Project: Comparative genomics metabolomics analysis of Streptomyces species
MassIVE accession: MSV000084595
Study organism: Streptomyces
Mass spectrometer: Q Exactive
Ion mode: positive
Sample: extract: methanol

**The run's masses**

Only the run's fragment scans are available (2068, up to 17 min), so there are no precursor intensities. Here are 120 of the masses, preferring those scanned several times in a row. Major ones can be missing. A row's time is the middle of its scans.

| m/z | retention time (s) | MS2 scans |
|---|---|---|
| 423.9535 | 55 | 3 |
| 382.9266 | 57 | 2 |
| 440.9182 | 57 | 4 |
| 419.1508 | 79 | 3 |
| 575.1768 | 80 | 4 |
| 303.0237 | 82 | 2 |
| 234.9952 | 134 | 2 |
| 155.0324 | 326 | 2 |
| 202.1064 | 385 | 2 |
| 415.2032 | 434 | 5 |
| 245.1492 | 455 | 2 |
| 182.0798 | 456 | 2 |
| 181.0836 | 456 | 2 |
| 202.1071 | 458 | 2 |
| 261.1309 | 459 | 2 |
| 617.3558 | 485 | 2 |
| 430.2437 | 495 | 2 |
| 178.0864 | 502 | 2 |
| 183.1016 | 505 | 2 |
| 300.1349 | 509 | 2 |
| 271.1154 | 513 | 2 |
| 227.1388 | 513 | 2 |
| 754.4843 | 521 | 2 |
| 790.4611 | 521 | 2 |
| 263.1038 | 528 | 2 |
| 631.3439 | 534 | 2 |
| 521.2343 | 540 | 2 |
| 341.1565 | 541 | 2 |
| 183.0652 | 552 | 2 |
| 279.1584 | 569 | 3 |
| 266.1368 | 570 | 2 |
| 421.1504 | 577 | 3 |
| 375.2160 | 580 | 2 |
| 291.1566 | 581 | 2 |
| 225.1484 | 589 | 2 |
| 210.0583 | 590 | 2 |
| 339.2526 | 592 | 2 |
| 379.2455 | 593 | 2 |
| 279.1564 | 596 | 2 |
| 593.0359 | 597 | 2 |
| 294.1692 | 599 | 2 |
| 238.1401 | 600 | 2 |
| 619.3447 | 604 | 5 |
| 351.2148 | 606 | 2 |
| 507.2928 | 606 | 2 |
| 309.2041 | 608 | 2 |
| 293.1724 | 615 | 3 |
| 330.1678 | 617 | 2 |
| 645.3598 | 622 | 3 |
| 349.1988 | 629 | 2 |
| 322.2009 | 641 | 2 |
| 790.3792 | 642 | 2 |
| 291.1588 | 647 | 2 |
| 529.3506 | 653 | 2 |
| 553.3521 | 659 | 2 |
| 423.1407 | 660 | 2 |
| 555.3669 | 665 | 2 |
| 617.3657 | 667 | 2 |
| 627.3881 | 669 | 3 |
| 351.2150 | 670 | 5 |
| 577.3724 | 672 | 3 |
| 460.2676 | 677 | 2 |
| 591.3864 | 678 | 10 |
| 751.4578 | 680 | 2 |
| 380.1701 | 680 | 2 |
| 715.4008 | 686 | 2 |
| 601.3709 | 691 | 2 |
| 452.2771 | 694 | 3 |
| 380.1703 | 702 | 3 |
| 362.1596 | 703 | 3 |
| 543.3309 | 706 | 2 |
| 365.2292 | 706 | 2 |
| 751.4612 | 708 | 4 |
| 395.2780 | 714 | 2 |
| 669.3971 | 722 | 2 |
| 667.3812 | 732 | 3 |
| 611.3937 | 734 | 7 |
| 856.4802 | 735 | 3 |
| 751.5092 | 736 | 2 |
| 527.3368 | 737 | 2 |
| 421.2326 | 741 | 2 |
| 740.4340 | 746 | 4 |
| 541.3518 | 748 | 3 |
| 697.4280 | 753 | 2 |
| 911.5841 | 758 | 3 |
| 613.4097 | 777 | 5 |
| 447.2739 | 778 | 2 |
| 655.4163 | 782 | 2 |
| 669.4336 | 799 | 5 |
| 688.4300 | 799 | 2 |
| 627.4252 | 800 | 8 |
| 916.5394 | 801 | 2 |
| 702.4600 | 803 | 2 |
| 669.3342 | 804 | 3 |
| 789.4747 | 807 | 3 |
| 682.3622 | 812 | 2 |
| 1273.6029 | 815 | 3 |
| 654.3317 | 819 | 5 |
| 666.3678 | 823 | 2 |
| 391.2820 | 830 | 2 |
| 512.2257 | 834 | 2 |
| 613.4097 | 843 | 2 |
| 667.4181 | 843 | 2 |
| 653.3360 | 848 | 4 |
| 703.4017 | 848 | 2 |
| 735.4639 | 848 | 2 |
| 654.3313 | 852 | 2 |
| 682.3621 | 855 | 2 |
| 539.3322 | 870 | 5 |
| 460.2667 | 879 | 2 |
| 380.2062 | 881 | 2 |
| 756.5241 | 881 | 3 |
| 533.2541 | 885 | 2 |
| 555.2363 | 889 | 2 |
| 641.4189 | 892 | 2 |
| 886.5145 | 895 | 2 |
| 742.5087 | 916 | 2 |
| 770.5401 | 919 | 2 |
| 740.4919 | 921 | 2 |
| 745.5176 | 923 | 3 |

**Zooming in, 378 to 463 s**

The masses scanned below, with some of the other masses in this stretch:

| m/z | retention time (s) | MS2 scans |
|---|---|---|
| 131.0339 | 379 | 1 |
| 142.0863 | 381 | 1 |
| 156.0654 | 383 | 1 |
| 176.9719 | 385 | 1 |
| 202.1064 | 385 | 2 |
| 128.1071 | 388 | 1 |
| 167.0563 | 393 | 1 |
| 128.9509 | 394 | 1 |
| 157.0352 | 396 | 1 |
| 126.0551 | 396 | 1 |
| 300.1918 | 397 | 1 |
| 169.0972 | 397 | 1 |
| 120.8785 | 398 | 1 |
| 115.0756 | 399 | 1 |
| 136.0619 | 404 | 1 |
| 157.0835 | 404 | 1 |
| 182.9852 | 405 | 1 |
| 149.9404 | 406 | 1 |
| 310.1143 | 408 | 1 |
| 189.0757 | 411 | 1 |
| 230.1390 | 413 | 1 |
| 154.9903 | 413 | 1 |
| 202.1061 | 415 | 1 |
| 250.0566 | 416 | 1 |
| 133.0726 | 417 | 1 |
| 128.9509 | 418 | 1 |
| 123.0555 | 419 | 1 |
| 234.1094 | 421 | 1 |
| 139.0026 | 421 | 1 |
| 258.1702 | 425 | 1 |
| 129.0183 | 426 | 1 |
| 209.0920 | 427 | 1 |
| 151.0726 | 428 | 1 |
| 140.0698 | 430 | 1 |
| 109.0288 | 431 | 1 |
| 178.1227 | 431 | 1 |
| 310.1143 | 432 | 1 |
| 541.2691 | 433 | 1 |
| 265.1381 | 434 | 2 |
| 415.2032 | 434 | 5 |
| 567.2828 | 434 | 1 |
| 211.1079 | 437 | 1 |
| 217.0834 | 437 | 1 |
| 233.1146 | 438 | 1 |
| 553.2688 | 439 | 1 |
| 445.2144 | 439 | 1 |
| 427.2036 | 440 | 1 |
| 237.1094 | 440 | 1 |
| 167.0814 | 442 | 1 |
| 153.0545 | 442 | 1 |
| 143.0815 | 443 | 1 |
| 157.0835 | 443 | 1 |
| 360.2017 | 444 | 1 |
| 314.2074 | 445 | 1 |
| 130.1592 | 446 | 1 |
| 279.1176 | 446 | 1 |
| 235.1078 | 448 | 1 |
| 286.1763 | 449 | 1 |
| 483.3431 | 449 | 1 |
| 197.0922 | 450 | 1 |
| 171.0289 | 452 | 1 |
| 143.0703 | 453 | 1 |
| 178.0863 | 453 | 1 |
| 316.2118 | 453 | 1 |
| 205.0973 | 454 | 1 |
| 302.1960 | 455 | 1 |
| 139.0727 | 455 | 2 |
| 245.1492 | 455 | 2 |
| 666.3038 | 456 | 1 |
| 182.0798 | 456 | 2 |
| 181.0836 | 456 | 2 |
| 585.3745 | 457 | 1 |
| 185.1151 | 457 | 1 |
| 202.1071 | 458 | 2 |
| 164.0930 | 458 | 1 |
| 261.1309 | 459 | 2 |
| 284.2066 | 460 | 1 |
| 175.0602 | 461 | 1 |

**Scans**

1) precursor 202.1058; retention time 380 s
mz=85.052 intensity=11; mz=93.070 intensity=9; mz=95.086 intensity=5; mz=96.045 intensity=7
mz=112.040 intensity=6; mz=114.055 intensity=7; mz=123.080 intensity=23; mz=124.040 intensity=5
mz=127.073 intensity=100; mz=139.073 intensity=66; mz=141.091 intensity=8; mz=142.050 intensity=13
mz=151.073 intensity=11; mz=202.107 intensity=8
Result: Fragments with one fitting formula: 142.050 C6H8NO3+, 141.091 C8H13O2+.

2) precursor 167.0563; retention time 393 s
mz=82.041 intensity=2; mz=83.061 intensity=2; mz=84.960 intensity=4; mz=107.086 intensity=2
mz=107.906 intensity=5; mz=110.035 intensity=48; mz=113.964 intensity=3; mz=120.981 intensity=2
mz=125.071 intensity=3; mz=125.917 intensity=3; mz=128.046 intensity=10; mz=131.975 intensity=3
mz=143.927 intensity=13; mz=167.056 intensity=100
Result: C6H7N4O2+; most likely C6H6N4O2 as [M+H]+. No structure assigned. Confidence 0.97.
Chance of each structure for C6H6N4O2 [M+H]+: 49% 1-Methylxanthine, Cn1c(=O)[nH]c2nc[nH]c2c1=O; 7% 3-imino-5-methylpyrrolo[3,4-c]pyrazole-4,6-diol, Cn1c(O)c2c(c1O)C(=N)N=N2; 44% something else
Annotated peaks: 83.061: C4H7N2+; 110.035: C4H4N3O+; 128.046: C4H6N3O2+; 167.056: C6H7N4O2+ (precursor)

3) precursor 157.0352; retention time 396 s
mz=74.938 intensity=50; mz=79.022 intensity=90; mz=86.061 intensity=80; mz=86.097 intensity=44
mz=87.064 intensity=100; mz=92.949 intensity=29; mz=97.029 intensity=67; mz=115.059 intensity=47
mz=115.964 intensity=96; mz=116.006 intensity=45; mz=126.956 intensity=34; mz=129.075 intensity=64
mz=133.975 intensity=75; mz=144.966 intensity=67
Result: The ion at 79.022 would be the monomer if this is a proton-bound dimer. Fragments with one fitting formula: 86.061 C4H8NO+.

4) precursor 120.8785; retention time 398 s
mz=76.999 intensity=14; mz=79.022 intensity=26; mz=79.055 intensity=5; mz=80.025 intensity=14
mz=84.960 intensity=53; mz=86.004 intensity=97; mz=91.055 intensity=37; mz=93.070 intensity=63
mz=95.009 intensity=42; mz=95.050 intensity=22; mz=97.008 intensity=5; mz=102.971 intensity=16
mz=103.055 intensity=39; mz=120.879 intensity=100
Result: Unassigned.

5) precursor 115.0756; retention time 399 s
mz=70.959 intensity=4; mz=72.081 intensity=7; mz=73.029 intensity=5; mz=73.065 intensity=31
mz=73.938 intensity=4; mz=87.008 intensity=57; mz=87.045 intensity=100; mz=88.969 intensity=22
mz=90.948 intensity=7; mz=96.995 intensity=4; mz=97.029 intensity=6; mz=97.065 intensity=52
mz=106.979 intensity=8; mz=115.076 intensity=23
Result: C6H11O2+; most likely C6H10O2 as [M+H]+. No structure assigned. Confidence 0.94.
Chance of each structure for C6H10O2 [M+H]+: 18% 5-Hexanolide, CC1CCCC(=O)O1; 8% 3-hexenoic acid, CCC=CCC(=O)O; 4% Hexane-2,5-dione, CC(=O)CCC(C)=O; 3% 4-ethyl-4-methyloxetan-2-one, CCC1(C)CC(=O)O1; 3% Gamma-Caprolactone, CCC1CCC(=O)O1; 64% something else
Annotated peaks: 73.029: C3H5O2+; 73.065: C4H9O+; 87.045: C4H7O2+; 97.065: C6H9O+; 115.076: C6H11O2+ (precursor)

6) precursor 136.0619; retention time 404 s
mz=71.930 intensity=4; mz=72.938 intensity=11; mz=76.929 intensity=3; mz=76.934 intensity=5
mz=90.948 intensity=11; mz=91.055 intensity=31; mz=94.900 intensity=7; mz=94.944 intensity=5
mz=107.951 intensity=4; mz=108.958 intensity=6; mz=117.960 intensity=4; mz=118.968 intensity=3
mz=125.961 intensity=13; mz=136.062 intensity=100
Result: Composition C5H6N5+; not identified further.

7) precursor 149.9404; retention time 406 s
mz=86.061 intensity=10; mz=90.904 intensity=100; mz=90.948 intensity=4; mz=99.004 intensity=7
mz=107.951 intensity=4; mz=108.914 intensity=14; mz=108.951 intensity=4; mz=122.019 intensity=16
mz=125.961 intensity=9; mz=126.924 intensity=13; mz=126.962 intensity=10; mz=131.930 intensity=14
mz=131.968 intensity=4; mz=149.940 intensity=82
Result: Reads as inorganic or metal-containing ion. Confidence 0.80.

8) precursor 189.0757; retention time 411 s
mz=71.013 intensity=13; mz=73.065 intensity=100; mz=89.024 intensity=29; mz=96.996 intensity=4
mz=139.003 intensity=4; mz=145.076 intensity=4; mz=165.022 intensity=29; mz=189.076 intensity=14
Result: Composition C8H13O5+; not identified further. Confidence 0.99.
Annotated peaks: 71.013: C3H3O2+; 73.065: C4H9O+; 89.024: C3H5O3+; 189.076: C8H13O5+ (precursor)

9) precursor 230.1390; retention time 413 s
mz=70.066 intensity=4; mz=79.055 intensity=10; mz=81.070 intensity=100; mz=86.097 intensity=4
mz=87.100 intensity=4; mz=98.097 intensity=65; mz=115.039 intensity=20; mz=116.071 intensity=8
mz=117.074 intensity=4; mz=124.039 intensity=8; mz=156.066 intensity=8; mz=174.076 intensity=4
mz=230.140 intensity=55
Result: Composition C11H20NO4+; not identified further. Confidence 0.99.
Annotated peaks: 79.055: C6H7+; 81.070: C6H9+; 98.097: C6H12N+; 115.039: C5H7O3+; 116.071: C5H10NO2+; 124.039: C6H6NO2+; 156.066: C7H10NO3+; 174.076: C7H12NO4+; 230.140: C11H20NO4+ (precursor)

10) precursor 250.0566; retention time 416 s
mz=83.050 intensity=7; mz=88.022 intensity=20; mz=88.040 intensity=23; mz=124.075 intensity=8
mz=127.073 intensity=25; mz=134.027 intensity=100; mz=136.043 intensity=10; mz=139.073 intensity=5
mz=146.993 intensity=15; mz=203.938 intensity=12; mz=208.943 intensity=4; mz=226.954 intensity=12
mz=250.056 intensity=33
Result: C9H16NO3S2+; most likely C9H15NO3S2 as [M+H]+. No structure assigned. Confidence 0.94.
Annotated peaks: 83.050: C5H7O+; 88.022: C3H6NS+; 88.040: C3H6NO2+; 124.075: C7H10NO+; 134.027: C4H8NO2S+; 136.043: C4H10NO2S+; 146.993: C5H7OS2+; 250.056: C9H16NO3S2+ (precursor)

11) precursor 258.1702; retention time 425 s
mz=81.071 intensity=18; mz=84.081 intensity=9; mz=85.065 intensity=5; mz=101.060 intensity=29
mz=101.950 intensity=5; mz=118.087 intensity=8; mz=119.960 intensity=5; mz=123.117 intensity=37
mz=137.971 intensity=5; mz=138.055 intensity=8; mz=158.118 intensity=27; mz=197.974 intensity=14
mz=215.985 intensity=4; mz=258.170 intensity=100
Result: Composition C13H24NO4+; not identified further. Confidence 0.94.
Chance of each structure for C13H23NO4 [M+H]+: 13% 4-oxo-4-(2,2,6,6-tetramethylpiperidin-4-yl)oxybutanoic acid, CC1(C)CC(OC(=O)CCC(=O)O)CC(C)(C)N1; 87% something else
Annotated peaks: 81.071: C6H9+; 84.081: C5H10N+; 85.065: C5H9O+; 101.060: C5H9O2+; 118.087: C5H12NO2+; 123.117: C9H15+; 138.055: C7H8NO2+; 158.118: C8H16NO2+; 258.170: C13H24NO4+ (precursor)

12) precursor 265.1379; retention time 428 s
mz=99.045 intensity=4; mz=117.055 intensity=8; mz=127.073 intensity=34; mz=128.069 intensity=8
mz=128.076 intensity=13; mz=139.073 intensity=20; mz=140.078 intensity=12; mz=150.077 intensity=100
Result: C7H13N12+; most likely C7H12N12 as [M+H]+. No structure assigned. Confidence 0.89.
Chance of each structure for C7H12N12 [M+H]+: 61% Nc1nc(N)nc(NCNc2nc(N)nc(N)n2)n1; 39% something else

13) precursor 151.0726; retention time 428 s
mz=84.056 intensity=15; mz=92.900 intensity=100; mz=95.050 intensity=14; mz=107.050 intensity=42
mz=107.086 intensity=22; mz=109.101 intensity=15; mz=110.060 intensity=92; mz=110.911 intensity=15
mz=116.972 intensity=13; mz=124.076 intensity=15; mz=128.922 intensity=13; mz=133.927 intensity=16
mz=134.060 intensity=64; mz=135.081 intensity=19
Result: Fragments with one fitting formula: 110.060 C6H8NO+, 107.050 C7H7O+, 95.050 C6H7O+, 84.056 C3H6N3+.

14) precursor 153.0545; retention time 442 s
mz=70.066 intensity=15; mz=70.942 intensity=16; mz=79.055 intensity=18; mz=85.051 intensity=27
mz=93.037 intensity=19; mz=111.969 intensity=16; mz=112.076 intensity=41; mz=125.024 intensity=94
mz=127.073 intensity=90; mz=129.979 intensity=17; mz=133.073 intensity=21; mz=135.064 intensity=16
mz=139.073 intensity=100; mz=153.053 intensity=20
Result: Neutral losses: C2H4 to 125.024, C2H2O3 to 79.055. Fragments with one fitting formula: 125.024 C6H5O3+, 79.055 C6H7+.

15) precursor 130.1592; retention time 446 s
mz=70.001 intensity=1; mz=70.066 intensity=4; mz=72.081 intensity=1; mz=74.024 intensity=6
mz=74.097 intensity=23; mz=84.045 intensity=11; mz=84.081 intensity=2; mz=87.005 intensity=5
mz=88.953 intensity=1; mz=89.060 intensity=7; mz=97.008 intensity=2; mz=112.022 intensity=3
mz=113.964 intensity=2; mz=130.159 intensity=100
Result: Composition C8H20N+; not identified further.

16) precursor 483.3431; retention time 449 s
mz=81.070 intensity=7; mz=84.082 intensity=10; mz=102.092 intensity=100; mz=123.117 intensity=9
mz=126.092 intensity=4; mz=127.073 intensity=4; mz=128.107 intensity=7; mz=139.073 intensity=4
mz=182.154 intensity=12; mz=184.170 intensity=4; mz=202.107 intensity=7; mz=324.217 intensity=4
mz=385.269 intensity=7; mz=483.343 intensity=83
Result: Fragments with one fitting formula: 128.107 C7H14NO+, 123.117 C9H15+, 102.092 C5H12NO+, 84.082 C5H10N+, 81.070 C6H9+.

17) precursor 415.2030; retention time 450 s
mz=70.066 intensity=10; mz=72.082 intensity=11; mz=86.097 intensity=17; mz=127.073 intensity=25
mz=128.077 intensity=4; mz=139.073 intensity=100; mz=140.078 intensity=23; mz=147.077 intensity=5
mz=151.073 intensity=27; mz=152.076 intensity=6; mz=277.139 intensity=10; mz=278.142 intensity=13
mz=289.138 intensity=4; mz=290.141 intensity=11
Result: Fragments with one fitting formula: 147.077 C5H11N2O3+, 86.097 C5H12N+. Possible markers: 86.097 (leucine or isoleucine immonium).

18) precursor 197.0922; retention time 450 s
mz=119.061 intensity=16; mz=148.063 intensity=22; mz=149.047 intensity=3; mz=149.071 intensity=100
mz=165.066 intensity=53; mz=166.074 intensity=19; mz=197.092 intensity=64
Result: C9H13N2O3+; most likely C9H12N2O3 as [M+H]+. No structure assigned. Confidence 0.71.
Chance of each structure for C9H12N2O3 [M+H]+: 41% CON=Cc1c(CO)cnc(C)c1O; 59% something else
Annotated peaks: 119.061: C7H7N2+; 148.063: C8H8N2O+•; 149.071: C8H9N2O+; 165.066: C8H9N2O2+; 166.074: C8H10N2O2+•; 197.092: C9H13N2O3+ (precursor)

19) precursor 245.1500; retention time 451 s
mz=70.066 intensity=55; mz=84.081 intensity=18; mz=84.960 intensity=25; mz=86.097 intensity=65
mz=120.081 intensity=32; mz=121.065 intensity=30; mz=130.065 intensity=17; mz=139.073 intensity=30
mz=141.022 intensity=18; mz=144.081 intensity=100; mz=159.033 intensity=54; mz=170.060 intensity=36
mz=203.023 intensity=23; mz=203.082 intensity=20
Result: Best ion formula, uncertain: C11H21N2O4+. Confidence 0.53.
Annotated peaks: 70.066: C4H8N+; 84.081: C5H10N+; 86.097: C5H12N+; 120.081: C8H10N+; 121.065: C8H9O+; 130.065: C9H8N+; 144.081: C10H10N+

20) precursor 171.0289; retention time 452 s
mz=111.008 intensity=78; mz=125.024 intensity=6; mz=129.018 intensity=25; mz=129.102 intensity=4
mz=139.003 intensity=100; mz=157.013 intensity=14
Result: C7H7O5+; most likely C7H6O5 as [M+H]+. No structure assigned. Confidence 0.85.
Chance of each structure: 18% methyl 2-(2,5-dioxofuran-3-yl)acetate, COC(=O)CC1=CC(=O)OC1=O as [M+H]+; 3% 2-hydroxy-2-(2-methoxy-2-oxoethyl)butanedioic acid, COC(=O)CC(O)(CC(=O)O)C(=O)O as [M+H-2H2O]+; 79% something else
Annotated peaks: 111.008: C5H3O3+; 125.024: C6H5O3+; 129.018: C5H5O4+; 157.013: C6H5O5+

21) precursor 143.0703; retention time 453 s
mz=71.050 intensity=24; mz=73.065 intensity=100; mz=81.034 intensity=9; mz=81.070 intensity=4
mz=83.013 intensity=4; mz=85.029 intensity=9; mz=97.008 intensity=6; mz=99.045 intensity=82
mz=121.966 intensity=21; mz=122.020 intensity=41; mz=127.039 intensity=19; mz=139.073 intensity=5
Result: Composition C7H11O3+; not identified further. Confidence 1.00.
Annotated peaks: 71.050: C4H7O+; 73.065: C4H9O+; 81.034: C5H5O+; 85.029: C4H5O2+; 99.045: C5H7O2+; 127.039: C6H7O3+

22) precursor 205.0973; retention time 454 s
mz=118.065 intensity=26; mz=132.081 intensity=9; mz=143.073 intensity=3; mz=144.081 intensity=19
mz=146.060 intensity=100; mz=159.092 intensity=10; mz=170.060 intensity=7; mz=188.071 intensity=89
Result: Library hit: Tryptophan; C11H12N2O2; [M+H]+; c1cccc2[nH]cc(CC(N)C(=O)O)c12. Could also be O=C(O)CNCc1c[nH]c2ccccc12. Compound class: Organoheterocyclic compounds / Indoles and derivatives.
Annotated peaks: 118.065: C8H8N+; 132.081: C9H10N+; 144.081: C10H10N+; 146.060: C9H8NO+; 159.092: C10H11N2+; 170.060: C11H8NO+; 188.071: C11H10NO2+

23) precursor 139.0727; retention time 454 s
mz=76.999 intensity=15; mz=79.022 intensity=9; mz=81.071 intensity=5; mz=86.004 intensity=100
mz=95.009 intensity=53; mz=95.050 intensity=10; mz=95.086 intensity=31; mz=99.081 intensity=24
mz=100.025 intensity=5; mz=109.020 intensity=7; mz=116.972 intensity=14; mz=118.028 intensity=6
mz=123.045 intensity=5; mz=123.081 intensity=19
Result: Best ion formula, uncertain: C4H7N6+. This scan alone may not settle the call. Much of the strong signal is not assigned to this ion.

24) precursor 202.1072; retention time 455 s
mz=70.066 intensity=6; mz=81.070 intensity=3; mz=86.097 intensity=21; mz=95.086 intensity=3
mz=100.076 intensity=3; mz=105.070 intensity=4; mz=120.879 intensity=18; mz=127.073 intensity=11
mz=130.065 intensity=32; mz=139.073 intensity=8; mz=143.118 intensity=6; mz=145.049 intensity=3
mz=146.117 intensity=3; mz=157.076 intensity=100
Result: Best ion formula, uncertain: C9H16NO4+. This scan alone may not settle the call. Much of the strong signal is not assigned to this ion.

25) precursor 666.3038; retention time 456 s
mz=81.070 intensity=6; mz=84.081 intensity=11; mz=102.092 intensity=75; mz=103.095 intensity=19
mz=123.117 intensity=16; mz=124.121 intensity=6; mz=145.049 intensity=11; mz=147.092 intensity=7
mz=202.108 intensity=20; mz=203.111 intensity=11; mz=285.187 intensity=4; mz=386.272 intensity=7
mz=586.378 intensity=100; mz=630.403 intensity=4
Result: Fragments with one fitting formula: 123.117 C9H15+, 102.092 C5H12NO+, 84.081 C5H10N+, 81.070 C6H9+.

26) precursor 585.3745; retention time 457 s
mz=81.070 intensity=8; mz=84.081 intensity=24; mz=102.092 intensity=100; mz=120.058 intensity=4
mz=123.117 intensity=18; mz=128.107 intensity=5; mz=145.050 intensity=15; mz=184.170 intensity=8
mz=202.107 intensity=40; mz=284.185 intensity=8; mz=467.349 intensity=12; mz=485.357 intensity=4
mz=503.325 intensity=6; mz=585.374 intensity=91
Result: Best ion formula, uncertain: C30H53N2O9+. Confidence 0.69.
Chance of each structure for C30H52N2O9 [M+H]+: 10% CC1(C)CC(OC(=O)CCC(=O)OC2CC(C)(C)N(CCOC(=O)CCC(=O)O)C(C)(C)C2)CC(C)(C)N1CCO (in silico); 90% something else
Annotated peaks: 81.070: C6H9+; 84.081: C5H10N+; 102.092: C5H12NO+; 123.117: C9H15+; 128.107: C7H14NO+; 145.050: C6H9O4+; 184.170: C11H22NO+; 202.107: C9H16NO4+; 467.349: C26H47N2O5+; 585.374: C30H53N2O9+ (precursor)

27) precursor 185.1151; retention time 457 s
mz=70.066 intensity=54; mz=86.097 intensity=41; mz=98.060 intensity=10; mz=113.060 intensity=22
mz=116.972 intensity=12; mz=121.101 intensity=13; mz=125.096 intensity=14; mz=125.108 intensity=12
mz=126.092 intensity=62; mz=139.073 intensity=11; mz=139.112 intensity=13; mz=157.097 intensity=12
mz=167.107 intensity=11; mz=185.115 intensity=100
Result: Neutral losses: C2H6O to 139.073. Fragments with one fitting formula: 126.092 C7H12NO+, 125.108 C7H13N2+, 113.060 C6H9O2+.

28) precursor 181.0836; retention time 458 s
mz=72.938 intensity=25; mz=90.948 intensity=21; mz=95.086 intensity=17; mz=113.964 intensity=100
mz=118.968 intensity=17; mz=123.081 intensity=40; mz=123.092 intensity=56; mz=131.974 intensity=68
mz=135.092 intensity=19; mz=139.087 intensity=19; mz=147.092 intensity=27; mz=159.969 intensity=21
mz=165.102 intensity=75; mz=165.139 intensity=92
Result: Fragments with one fitting formula: 139.087 C7H11N2O+, 135.092 C8H11N2+, 123.092 C7H11N2+, 95.086 C7H11+.

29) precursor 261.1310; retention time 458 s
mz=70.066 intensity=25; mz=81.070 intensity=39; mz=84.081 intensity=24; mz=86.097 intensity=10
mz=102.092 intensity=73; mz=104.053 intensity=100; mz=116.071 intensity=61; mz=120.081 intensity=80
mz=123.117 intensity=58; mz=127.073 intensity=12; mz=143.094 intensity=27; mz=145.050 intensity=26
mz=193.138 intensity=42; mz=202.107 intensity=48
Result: Fragments with one fitting formula: 123.117 C9H15+, 120.081 C8H10N+, 116.071 C5H10NO2+, 102.092 C5H12NO+, 86.097 C5H12N+, 84.081 C5H10N+, 81.070 C6H9+. Possible markers: 120.081 (phenylalanine immonium), 84.081 (lysine or pipecolate immonium).

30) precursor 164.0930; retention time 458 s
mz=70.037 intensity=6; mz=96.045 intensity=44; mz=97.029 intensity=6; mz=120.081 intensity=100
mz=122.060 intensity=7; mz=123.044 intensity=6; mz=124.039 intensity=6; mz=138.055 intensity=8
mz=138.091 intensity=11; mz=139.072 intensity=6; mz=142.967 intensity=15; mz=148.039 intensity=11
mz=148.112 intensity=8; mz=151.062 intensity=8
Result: Fragments with one fitting formula: 122.060 C7H8NO+, 120.081 C8H10N+, 96.045 C5H6NO+. Possible markers: 120.081 (phenylalanine immonium).

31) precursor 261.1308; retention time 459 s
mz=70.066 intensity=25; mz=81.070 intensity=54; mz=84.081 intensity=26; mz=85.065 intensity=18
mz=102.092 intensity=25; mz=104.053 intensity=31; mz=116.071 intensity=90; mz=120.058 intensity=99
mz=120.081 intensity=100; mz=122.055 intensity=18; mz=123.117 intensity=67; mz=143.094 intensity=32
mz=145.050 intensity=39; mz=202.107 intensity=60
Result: Fragments with one fitting formula: 123.117 C9H15+, 120.081 C8H10N+, 116.071 C5H10NO2+, 102.092 C5H12NO+, 85.065 C5H9O+, 84.081 C5H10N+, 81.070 C6H9+. Possible markers: 120.081 (phenylalanine immonium), 84.081 (lysine or pipecolate immonium).

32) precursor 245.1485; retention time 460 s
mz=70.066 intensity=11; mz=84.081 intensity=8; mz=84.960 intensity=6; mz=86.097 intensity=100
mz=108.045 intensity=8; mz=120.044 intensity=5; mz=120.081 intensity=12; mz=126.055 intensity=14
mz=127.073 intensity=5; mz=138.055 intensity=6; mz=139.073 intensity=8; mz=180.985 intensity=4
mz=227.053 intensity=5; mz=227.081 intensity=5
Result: Fragments with one fitting formula: 126.055 C6H8NO2+, 86.097 C5H12N+, 84.081 C5H10N+. Possible markers: 86.097 (leucine or isoleucine immonium).

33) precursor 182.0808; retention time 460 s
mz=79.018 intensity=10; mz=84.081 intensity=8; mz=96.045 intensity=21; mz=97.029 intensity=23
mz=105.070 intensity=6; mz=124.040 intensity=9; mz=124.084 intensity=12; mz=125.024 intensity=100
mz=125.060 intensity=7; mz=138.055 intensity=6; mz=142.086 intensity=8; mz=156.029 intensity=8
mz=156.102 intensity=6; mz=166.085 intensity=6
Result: Best ion formula, uncertain: C9H12NO3+. Confidence 0.60.
Annotated peaks: 79.018: C5H3O+; 84.081: C5H10N+; 96.045: C5H6NO+; 97.029: C5H5O2+; 105.070: C8H9+; 124.040: C6H6NO2+; 125.024: C6H5O3+; 125.060: C7H9O2+; 138.055: C7H8NO2+

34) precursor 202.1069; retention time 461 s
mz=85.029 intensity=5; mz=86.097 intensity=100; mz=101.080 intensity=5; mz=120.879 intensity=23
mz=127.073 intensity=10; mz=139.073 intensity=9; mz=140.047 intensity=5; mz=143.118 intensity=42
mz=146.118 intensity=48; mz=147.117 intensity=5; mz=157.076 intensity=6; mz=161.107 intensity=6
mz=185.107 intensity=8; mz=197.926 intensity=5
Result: Best ion formula, uncertain: C9H16NO4+. This scan alone may not settle the call. Confidence 0.73.
Annotated peaks: 85.029: C4H5O2+; 86.097: C5H12N+; 146.118: C7H16NO2+

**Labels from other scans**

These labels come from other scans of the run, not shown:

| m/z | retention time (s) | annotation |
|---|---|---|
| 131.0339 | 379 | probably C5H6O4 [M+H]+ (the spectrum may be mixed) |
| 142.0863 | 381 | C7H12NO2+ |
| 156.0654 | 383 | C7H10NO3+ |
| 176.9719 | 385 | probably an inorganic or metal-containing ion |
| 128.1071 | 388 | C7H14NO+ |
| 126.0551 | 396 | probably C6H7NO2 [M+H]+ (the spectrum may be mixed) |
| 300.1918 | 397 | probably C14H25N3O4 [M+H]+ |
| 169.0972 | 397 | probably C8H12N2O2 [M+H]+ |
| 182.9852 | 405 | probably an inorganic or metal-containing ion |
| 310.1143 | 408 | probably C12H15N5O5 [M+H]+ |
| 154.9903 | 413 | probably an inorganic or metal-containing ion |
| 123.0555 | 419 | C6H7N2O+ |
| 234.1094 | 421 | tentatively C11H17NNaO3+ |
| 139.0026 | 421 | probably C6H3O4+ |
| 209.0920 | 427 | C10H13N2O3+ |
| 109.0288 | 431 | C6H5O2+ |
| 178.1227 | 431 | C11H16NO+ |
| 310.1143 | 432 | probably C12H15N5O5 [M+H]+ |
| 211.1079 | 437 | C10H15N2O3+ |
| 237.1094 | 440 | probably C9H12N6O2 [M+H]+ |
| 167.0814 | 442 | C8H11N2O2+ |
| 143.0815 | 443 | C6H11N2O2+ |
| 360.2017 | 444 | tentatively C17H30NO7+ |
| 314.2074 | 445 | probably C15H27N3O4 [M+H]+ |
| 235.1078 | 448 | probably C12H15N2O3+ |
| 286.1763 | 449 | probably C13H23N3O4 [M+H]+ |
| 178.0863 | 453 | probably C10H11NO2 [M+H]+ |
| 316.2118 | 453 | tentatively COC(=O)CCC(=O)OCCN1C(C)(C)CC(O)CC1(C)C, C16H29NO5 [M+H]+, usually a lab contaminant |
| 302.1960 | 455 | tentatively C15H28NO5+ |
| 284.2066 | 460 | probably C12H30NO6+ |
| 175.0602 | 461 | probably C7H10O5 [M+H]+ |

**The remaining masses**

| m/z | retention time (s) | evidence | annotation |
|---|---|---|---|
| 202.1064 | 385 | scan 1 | no label |
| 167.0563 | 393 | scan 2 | probably C6H6N4O2 [M+H]+ |
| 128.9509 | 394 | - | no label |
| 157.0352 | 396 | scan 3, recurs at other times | no label (perhaps background, or a peak's tail) |
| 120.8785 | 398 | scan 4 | no label |
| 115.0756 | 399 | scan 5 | probably C6H10O2 [M+H]+ |
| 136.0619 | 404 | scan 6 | probably C5H6N5+ |
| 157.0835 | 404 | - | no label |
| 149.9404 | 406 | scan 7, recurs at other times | probably an inorganic or metal-containing ion (perhaps background, or a peak's tail) |
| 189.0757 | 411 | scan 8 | C8H13O5+ |
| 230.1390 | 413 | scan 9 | C11H20NO4+ |
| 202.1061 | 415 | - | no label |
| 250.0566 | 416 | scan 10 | probably C9H15NO3S2 [M+H]+ |
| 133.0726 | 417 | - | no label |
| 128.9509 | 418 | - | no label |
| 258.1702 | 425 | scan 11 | C13H24NO4+ |
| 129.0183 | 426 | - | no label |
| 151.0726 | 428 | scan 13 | no label |
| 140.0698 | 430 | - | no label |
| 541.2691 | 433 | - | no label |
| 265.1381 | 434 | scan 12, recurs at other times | probably C7H12N12 [M+H]+ (perhaps background, or a peak's tail) |
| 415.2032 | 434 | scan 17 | no label |
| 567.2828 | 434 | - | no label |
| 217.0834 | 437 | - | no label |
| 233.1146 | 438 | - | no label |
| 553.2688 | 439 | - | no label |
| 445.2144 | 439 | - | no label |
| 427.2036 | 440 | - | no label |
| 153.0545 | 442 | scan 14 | no label |
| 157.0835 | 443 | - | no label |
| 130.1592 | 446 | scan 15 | probably C8H20N+ |
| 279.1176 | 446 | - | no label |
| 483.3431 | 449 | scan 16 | no label |
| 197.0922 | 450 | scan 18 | probably C9H12N2O3 [M+H]+ |
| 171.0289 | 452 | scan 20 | probably C7H6O5 [M+H]+ |
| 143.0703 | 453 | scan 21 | C7H11O3+ |
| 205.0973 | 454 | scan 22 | putatively Tryptophan or an isomer, C11H12N2O2 [M+H]+ |
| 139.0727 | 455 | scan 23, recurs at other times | tentatively C4H7N6+ (the spectrum may be mixed) (perhaps background, or a peak's tail) |
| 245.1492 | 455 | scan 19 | tentatively C11H21N2O4+ |
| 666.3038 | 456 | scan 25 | no label |
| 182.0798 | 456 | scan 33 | tentatively C9H12NO3+ |
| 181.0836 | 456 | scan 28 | no label |
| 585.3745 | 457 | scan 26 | tentatively C30H53N2O9+ |
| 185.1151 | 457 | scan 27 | no label |
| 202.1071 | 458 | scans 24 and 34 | tentatively C9H16NO4+ (the spectrum may be mixed) |
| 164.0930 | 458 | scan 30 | no label |
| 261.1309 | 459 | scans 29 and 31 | no label |